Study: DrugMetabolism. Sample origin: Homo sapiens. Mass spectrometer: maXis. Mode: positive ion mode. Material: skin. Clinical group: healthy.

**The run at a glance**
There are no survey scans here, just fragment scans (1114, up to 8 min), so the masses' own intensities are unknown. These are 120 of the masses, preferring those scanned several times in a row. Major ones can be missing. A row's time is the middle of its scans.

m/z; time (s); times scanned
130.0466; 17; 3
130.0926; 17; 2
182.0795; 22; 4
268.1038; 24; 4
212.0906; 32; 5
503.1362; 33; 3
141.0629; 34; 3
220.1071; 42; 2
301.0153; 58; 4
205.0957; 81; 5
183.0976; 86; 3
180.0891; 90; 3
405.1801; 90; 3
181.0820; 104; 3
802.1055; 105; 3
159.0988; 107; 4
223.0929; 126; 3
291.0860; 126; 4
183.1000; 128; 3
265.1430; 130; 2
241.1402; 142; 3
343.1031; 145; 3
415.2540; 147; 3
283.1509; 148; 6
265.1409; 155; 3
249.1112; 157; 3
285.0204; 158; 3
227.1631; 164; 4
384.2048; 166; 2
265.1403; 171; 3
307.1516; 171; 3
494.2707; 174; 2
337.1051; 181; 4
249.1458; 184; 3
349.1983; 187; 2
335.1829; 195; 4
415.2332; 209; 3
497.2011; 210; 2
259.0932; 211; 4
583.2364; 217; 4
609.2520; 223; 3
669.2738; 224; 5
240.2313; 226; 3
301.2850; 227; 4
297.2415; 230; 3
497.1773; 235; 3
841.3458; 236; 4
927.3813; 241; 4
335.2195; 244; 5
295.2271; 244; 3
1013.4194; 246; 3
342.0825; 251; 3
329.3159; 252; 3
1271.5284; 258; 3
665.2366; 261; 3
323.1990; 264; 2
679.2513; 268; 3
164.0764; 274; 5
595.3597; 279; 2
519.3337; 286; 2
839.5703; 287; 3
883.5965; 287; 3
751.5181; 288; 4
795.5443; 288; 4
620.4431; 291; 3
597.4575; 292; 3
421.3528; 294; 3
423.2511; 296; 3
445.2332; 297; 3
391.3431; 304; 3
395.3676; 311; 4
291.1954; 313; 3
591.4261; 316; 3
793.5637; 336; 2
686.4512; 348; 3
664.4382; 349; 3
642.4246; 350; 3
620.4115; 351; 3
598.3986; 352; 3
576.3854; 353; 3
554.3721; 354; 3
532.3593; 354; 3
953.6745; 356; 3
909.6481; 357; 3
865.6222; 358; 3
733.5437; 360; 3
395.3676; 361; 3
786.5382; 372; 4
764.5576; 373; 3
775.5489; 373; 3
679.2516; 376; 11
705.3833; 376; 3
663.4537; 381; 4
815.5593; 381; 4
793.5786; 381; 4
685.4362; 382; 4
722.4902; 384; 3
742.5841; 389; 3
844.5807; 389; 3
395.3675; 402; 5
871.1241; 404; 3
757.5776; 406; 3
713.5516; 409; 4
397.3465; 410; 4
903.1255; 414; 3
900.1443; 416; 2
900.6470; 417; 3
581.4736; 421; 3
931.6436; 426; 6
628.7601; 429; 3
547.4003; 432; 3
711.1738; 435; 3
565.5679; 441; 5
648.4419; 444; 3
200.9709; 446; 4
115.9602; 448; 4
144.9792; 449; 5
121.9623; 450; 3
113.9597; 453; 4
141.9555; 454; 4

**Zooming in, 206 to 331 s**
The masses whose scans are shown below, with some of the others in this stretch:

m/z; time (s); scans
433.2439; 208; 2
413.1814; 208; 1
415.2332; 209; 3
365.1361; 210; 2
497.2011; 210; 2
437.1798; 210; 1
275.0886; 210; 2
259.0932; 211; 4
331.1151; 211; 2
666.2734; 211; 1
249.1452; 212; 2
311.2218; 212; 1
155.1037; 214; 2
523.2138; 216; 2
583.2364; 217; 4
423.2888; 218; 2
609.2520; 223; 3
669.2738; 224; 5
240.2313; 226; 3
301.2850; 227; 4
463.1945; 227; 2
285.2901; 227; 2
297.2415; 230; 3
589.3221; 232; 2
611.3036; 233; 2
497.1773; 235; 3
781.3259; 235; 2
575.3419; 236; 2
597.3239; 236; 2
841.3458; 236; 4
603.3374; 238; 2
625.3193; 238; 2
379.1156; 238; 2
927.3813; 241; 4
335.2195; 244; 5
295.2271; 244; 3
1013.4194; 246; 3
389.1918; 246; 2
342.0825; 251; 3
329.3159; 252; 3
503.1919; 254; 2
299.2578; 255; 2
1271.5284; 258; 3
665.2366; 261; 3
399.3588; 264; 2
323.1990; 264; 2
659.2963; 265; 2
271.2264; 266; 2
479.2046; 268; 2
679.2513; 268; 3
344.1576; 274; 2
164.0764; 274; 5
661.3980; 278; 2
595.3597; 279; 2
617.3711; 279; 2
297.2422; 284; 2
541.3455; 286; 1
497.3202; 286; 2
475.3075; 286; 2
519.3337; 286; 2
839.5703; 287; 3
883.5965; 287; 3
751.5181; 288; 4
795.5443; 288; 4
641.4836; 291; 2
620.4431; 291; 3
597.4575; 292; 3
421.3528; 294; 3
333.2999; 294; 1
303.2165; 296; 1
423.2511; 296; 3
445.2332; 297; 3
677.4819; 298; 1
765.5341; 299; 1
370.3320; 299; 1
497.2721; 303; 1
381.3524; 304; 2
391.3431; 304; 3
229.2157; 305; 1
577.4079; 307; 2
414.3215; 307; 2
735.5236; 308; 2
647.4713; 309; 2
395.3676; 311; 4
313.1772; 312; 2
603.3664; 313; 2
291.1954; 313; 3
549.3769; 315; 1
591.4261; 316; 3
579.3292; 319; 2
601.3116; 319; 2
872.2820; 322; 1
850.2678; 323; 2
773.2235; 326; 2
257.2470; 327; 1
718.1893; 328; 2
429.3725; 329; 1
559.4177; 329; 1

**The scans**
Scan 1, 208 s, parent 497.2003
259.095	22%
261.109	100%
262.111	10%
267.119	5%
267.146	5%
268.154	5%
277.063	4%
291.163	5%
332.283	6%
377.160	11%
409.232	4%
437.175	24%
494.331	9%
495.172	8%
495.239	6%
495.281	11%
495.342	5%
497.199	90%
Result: Tentative composition C22H34NaO11+. This scan alone may not settle the call.
Assigned peaks: 497.199: C22H34NaO11+ (precursor) | 437.175: C20H30NaO9+ (C2H4O2 lost) | 377.160: C20H25O7+

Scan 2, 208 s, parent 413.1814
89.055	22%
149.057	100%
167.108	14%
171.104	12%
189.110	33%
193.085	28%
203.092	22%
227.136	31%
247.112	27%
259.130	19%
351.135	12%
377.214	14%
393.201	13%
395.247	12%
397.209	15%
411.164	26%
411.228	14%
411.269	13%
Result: Tentative composition C20H29O9+. This scan alone may not settle the call. Much of the strong signal is not assigned to this ion.

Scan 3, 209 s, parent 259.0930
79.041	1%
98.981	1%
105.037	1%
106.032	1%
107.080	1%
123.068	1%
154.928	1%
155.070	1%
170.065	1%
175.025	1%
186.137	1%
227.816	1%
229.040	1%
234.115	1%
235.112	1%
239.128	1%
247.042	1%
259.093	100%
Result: Tentative composition C13H16NaO4+. This scan alone may not settle the call.

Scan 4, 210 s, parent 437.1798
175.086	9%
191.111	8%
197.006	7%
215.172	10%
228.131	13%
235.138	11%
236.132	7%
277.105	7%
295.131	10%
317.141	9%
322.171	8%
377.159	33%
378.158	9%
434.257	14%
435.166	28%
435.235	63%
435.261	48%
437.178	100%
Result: Tentative composition C20H30NaO9+. This scan alone may not settle the call.

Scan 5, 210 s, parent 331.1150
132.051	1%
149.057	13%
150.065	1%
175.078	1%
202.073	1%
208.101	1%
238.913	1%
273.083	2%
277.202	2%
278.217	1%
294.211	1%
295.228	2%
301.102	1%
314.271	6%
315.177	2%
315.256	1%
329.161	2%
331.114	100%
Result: Ion formula C18H19O6+; adduct and structure open. This scan alone may not settle the call.

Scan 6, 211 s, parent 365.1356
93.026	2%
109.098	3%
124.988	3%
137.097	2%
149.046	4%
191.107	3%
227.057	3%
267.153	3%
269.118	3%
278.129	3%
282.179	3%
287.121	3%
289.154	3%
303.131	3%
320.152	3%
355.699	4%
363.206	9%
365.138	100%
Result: Ion formula C20H22NaO5+; adduct and structure open. This ion alone may not settle the call.

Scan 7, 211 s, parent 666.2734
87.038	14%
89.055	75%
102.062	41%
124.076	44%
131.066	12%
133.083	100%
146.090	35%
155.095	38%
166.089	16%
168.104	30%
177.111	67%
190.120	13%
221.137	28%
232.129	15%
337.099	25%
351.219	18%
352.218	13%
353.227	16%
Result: Fragments with one fitting formula: 146.090 C5H12N3O2+. No confident formula. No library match.

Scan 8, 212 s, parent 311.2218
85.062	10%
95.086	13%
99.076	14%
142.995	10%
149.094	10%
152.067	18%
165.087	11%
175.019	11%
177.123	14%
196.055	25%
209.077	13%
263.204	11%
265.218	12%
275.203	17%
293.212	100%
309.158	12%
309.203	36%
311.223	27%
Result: Likely formula C18H30O4 ([M+H]+, ion C18H31O4+).

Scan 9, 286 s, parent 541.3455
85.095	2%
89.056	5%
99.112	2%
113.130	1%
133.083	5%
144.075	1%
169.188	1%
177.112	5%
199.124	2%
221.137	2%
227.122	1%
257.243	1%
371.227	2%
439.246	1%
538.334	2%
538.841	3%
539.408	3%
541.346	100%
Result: Fragments with one fitting formula: 113.130 C8H17+. No confident formula. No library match.

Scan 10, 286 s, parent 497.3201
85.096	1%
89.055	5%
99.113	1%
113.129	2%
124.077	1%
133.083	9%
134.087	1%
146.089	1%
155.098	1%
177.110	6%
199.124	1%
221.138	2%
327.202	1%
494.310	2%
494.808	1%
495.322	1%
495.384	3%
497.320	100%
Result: Fragments with one fitting formula: 124.077 C7H10NO+. No confident formula. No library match.

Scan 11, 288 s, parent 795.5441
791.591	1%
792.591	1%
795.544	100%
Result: Tentative composition C39H80NaO14+. This ion alone may not settle the call.

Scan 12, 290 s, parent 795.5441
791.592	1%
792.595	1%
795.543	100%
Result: Tentative composition C39H80NaO14+. This ion alone may not settle the call.

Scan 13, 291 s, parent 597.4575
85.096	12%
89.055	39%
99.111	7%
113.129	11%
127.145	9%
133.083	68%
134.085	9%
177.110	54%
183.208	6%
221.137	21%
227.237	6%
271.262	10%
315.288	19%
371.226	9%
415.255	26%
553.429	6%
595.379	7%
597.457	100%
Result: Likely formula C31H64O10 ([M+H]+, ion C31H65O10+).

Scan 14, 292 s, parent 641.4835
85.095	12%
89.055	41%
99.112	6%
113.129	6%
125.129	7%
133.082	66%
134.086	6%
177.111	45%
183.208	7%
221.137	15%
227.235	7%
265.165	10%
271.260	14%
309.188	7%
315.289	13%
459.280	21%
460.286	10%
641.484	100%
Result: Ion formula C33H69O11+; adduct and structure open.
Assigned peaks: 641.484: C33H69O11+ (precursor) | 459.280: C20H43O11+ (C13H26 lost) | 315.289: C19H39O3+ | 309.188: C14H29O7+ | 271.260: C17H35O2+ | 265.165: C12H25O6+ | 227.235: C15H31O+ | 221.137: C10H21O5+ | 183.208: C13H27+ | 177.111: C8H17O4+

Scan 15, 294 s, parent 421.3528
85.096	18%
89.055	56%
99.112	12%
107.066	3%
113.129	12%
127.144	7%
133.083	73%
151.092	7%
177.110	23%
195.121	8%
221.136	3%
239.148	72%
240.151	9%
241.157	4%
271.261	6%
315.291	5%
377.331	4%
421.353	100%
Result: Ion formula C23H49O6+; adduct and structure open. This scan alone may not settle the call.

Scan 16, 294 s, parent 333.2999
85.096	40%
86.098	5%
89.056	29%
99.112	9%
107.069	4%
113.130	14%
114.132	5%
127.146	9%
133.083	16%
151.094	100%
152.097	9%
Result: Tentative composition C19H41O4+. This scan alone may not settle the call. Much of the strong signal is not assigned to this ion.

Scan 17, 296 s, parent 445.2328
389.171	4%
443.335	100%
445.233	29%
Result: Ion formula C20H39NaO7P+; adduct and structure open. This ion alone may not settle the call. Much of the strong signal is not assigned to this ion.

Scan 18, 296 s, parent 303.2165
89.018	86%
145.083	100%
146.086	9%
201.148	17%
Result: Ion formula C16H31O5+; adduct and structure open. This scan alone may not settle the call. Much of the strong signal is not assigned to this ion.

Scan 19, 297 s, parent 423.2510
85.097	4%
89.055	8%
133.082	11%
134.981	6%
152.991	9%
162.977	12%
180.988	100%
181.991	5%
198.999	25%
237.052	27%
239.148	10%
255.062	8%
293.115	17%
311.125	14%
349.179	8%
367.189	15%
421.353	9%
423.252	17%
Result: Likely dibutyl 2-dibutoxyphosphorylbutanedioate, CCCCOC(=O)CC(C(=O)OCCCC)P(=O)(OCCCC)OCCCC (C20H39O7P, [M+H]+).
Assigned peaks: 423.252: C20H40O7P+ (precursor) | 367.189: C16H32O7P+ (C4H8 lost) | 349.179: C16H30O6P+ (C4H10O lost) | 311.125: C12H24O7P+ (C8H16 lost) | 293.115: C12H22O6P+ (C8H18O lost) | 255.062: C8H16O7P+ (C12H24 lost) | 237.052: C8H14O6P+ (C12H26O lost) | 198.999: C4H8O7P+ | 180.988: C4H6O6P+ | 162.977: C4H4O5P+
Chance of each structure for C20H39O7P [M+H]+: 76% dibutyl 2-dibutoxyphosphorylbutanedioate, CCCCOC(=O)CC(C(=O)OCCCC)P(=O)(OCCCC)OCCCC | 24% none of these

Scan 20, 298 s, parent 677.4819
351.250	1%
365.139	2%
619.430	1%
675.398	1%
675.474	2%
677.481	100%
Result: Likely formula C34H70O11 ([M+Na]+, ion C34H70NaO11+). This ion alone may not settle the call.
Assigned peaks: 619.430: C31H64NaO10+ (C3H6O lost)

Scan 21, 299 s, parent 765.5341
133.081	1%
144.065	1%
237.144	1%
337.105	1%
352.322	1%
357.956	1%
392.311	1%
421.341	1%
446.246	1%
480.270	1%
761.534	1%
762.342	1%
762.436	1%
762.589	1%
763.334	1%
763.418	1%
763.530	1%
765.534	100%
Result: Tentative composition C42H79NaO8P+. This ion alone may not settle the call.

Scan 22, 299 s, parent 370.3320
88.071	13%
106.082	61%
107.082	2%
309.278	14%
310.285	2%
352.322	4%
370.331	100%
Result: Ion formula C22H44NO3+; adduct and structure open. This scan alone may not settle the call.

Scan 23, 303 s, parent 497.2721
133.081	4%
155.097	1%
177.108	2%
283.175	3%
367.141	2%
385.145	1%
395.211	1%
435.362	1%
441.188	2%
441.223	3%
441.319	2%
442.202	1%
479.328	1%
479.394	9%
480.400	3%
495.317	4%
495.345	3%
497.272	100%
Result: Ion formula C24H42NaO9+; adduct and structure open. This ion alone may not settle the call.

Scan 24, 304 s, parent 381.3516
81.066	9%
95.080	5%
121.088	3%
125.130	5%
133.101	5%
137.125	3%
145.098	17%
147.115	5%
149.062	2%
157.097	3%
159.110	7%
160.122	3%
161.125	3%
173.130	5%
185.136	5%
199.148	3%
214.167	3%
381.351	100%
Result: Tentative composition C28H45+. This scan alone may not settle the call.

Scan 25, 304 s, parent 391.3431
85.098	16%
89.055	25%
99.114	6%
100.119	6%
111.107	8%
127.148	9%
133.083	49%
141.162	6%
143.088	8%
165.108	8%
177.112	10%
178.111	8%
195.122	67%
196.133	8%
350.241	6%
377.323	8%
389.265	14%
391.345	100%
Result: Fragments with one fitting formula: 141.162 C10H21+, 127.148 C9H19+. No confident formula. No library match.

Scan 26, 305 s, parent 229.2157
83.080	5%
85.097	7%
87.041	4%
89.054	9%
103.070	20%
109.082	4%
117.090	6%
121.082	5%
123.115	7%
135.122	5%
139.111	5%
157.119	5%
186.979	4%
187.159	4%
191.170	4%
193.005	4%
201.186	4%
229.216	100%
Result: Ion formula C14H29O2+; adduct and structure open. This scan alone may not settle the call.

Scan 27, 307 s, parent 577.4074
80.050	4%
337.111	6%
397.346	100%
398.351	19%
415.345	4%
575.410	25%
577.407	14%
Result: Tentative composition C34H57O7+. This scan alone may not settle the call.
Assigned peaks: 577.407: C34H57O7+ (precursor) | 397.346: C28H45O+ (C6H12O6 lost)
Chance of each structure for C34H56O7 [M+H]+: 16% CC1CCC2(CC3CC4C5CCC6CC(OC7OC(CO)C(O)C(O)C7O)CCC6(C)C5CCC4(C)C3C2C)OC1 | 10% CC(C)C(C)CCC(C)C1CCC2C3CC=C4CC(OC5OC(CO)C(O)C(O)C5O)CCC4(C)C3C(=O)CC12C | 74% none of these

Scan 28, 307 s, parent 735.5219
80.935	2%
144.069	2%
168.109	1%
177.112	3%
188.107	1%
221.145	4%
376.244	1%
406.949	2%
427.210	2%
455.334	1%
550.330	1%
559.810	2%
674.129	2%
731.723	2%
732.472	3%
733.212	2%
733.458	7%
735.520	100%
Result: Tentative composition C37H76NaO12+. This ion alone may not settle the call.

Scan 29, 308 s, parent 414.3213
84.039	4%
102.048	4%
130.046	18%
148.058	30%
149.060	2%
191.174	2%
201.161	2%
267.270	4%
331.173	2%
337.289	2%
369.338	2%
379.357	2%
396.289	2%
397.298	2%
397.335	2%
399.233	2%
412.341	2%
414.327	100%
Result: [M+H]+ of C23H43NO5; probably Glu-C18:0, CCCCCCCCCCCCCCCCCC(=O)NC(CCC(=O)O)C(=O)O or a near isomer. Class: Carboxylic acids and derivatives.
Assigned peaks: 267.270: C18H35O+ (C5H9NO4 lost) | 201.161: C15H21+ | 148.058: C5H10NO4+

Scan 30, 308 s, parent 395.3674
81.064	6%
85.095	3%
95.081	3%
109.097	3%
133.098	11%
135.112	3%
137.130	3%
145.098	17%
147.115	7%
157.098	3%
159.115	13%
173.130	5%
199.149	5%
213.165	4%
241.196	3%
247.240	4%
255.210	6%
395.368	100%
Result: Tentative composition C29H47+. This scan alone may not settle the call.

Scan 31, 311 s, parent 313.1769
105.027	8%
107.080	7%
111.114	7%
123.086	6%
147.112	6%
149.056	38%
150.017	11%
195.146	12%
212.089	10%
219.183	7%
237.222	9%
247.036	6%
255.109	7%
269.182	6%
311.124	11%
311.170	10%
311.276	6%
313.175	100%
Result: Ion formula C18H26NaO3+; adduct and structure open. This ion alone may not settle the call.

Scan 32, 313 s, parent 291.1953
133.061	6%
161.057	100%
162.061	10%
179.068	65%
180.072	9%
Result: Level 2: Octinoxate | C18H26O3 | [M+H]+ | CCCCC(CC)COC(=O)C=Cc1ccc(OC)cc1.
Assigned peaks: 179.068: C10H11O3+ (C8H16 lost) | 161.057: C10H9O2+ (C8H18O lost)

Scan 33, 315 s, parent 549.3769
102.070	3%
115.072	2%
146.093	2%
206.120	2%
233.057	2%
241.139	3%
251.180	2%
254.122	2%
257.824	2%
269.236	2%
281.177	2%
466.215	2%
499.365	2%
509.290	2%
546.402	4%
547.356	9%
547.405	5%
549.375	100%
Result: Tentative composition C32H53O7+. This scan alone may not settle the call.

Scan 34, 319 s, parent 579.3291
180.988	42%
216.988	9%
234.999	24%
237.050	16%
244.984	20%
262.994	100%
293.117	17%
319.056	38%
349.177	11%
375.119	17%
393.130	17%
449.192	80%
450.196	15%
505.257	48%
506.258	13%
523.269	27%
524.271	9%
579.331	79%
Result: Tentative composition C28H52O10P+.
Assigned peaks: 579.331: C28H52O10P+ (precursor) | 523.269: C24H44O10P+ (C4H8 lost) | 505.257: C24H42O9P+ (C4H10O lost) | 449.192: C20H34O9P+ (C8H18O lost) | 393.130: C16H26O9P+ (C12H26O lost) | 349.177: C16H30O6P+ | 244.984: C8H6O7P+ | 237.050: C8H14O6P+ | 234.999: C7H8O7P+ | 216.988: C7H6O6P+ | 180.988: C4H6O6P+

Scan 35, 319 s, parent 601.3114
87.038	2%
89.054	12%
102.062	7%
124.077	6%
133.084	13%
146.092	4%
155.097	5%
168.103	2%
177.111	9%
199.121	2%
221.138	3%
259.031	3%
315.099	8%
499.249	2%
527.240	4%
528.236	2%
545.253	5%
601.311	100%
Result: Likely formula C28H51O10P ([M+Na]+, ion C28H51NaO10P+). This scan alone may not settle the call.
Assigned peaks: 601.311: C28H51NaO10P+ (precursor) | 527.240: C24H41NaO9P+ (C4H10O lost) | 221.138: C10H21O5+ | 177.111: C8H17O4+ | 133.084: C6H13O3+

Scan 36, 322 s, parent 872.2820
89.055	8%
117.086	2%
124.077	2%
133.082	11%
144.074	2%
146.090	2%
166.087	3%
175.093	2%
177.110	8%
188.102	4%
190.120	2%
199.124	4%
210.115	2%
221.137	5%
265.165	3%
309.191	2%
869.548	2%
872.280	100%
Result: Fragments with one fitting formula: 146.090 C5H12N3O2+, 124.077 C7H10NO+. No confident formula. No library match.

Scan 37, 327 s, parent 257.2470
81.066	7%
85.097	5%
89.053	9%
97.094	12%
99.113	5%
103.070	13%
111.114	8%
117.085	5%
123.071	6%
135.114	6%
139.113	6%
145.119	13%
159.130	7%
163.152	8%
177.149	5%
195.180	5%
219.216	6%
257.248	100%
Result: Tentative composition C16H33O2+.

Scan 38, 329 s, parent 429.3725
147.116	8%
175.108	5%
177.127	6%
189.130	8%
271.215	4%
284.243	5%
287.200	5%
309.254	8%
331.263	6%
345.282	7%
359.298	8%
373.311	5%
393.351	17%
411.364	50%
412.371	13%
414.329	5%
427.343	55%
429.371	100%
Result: Tentative composition C29H49O2+.
Assigned peaks: 429.371: C29H49O2+ (precursor) | 411.364: C29H47O+ (H2O lost) | 393.351: C29H45+ (2 H2O lost) | 373.311: C25H41O2+ (C4H8 lost) | 331.263: C22H35O2+ (C7H14 lost) | 287.200: C19H27O2+ (C10H22 lost) | 177.127: C12H17O+ | 147.116: C11H15+

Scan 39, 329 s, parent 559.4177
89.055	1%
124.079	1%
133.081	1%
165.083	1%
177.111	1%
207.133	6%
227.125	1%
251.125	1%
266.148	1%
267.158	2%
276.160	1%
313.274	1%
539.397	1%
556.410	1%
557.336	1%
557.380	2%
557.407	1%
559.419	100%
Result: Likely formula C29H60O8 ([M+Na]+, ion C29H60NaO8+). This ion alone may not settle the call.
Assigned peaks: 559.419: C29H60NaO8+ (precursor) | 313.274: C19H37O3+

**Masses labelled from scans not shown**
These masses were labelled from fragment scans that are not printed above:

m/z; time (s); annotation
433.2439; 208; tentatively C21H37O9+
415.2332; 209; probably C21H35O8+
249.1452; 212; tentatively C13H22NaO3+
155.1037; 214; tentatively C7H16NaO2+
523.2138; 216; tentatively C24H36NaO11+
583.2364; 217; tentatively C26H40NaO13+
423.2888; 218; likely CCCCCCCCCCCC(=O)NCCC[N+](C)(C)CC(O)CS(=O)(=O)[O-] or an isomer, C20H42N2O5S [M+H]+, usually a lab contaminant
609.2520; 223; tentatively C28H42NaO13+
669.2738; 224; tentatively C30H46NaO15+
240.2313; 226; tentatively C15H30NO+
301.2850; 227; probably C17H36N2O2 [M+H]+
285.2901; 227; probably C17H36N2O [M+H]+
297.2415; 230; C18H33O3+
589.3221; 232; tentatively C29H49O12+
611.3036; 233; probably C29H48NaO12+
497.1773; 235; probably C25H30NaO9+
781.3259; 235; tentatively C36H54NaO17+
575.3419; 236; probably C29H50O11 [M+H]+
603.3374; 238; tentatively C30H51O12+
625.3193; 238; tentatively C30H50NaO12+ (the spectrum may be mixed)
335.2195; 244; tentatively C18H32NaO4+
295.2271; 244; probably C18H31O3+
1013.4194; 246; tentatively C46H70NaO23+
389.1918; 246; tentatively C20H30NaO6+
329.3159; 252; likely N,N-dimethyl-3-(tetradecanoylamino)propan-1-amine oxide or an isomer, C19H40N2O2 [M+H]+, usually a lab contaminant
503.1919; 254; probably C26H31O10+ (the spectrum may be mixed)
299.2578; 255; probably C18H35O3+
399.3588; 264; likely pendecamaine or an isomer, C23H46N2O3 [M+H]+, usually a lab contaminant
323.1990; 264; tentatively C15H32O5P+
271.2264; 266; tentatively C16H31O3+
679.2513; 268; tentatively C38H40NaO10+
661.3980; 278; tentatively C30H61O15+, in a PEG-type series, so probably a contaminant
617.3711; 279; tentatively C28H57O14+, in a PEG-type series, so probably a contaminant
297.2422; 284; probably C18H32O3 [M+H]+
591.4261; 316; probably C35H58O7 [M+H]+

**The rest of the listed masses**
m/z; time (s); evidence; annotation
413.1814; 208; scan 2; tentatively C20H29O9+ (the spectrum may be mixed)
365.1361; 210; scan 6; probably C20H22NaO5+
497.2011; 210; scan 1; tentatively C22H34NaO11+
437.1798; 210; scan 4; tentatively C20H30NaO9+
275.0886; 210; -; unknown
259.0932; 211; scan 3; tentatively C13H16NaO4+
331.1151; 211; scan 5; probably C18H19O6+
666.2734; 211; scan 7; unknown
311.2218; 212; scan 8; probably C18H30O4 [M+H]+
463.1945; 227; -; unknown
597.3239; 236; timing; probably [M+Na]+ of the molecule that gives 575.3419 (C29H50O11)
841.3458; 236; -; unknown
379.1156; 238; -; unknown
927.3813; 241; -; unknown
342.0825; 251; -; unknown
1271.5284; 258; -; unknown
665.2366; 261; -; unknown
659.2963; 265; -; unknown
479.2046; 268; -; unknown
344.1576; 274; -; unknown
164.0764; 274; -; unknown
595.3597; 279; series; likely a PEG-type polymer or detergent, in a series with steps of C2H4O
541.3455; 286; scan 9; unknown
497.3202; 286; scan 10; unknown
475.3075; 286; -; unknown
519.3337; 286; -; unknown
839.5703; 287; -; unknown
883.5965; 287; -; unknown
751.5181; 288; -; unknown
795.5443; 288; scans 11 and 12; tentatively C39H80NaO14+
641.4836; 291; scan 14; C33H69O11+
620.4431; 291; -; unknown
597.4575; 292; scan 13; probably C31H64O10 [M+H]+
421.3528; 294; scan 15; probably C23H49O6+
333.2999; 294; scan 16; tentatively C19H41O4+ (the spectrum may be mixed)
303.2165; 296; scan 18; probably C16H31O5+ (the spectrum may be mixed)
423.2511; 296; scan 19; likely dibutyl 2-dibutoxyphosphorylbutanedioate, C20H39O7P [M+H]+, usually a lab contaminant
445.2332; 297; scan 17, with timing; probably [M+Na]+ of the molecule that gives 423.2511 (likely dibutyl 2-dibutoxyphosphorylbutanedioate), usually a lab contaminant
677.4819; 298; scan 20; probably C34H70O11 [M+Na]+
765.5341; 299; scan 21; tentatively C42H79NaO8P+
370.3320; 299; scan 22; probably C22H44NO3+
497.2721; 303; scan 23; probably C24H42NaO9+
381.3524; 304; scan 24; tentatively C28H45+
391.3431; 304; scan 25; unknown
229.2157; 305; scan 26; probably C14H29O2+
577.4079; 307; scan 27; tentatively C34H57O7+
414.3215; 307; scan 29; likely Glu-C18:0 or an isomer, C23H43NO5 [M+H]+
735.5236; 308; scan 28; tentatively C37H76NaO12+
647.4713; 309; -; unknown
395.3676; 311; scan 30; tentatively C29H47+
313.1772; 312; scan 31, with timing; probably [M+Na]+ of the molecule that gives 291.1954 (putatively Octinoxate), usually a lab contaminant
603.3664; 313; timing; probably [2M+Na]+ of the molecule that gives 291.1954 (putatively Octinoxate), usually a lab contaminant
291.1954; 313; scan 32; putatively Octinoxate, C18H26O3 [M+H]+, usually a lab contaminant
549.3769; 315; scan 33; tentatively C32H53O7+
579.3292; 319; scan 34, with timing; probably [M+H]+ of the molecule that gives 601.3116 (C28H51O10P)
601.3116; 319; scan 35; probably C28H51O10P [M+Na]+
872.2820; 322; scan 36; unknown
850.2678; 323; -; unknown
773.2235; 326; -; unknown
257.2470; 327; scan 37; tentatively C16H33O2+
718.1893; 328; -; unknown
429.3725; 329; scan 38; tentatively C29H49O2+
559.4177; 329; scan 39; probably C29H60O8 [M+Na]+

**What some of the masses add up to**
- At 236 s, 2 masses probably come from one molecule, C29H50O11: 575.3419 [M+H]+ and 597.3239 [M+Na]+.
- At 296 s, 2 masses probably come from one molecule, likely dibutyl 2-dibutoxyphosphorylbutanedioate (C20H39O7P), usually a lab contaminant: 423.2511 [M+H]+ and 445.2332 [M+Na]+.
- At 313 s, 3 masses probably come from one molecule, putatively Octinoxate (C18H26O3), usually a lab contaminant: 291.1954 [M+H]+, 313.1772 [M+Na]+ and 603.3664 [2M+Na]+.
- At 319 s, 2 masses probably come from one molecule, C28H51O10P: 601.3116 [M+Na]+ and 579.3292 [M+H]+.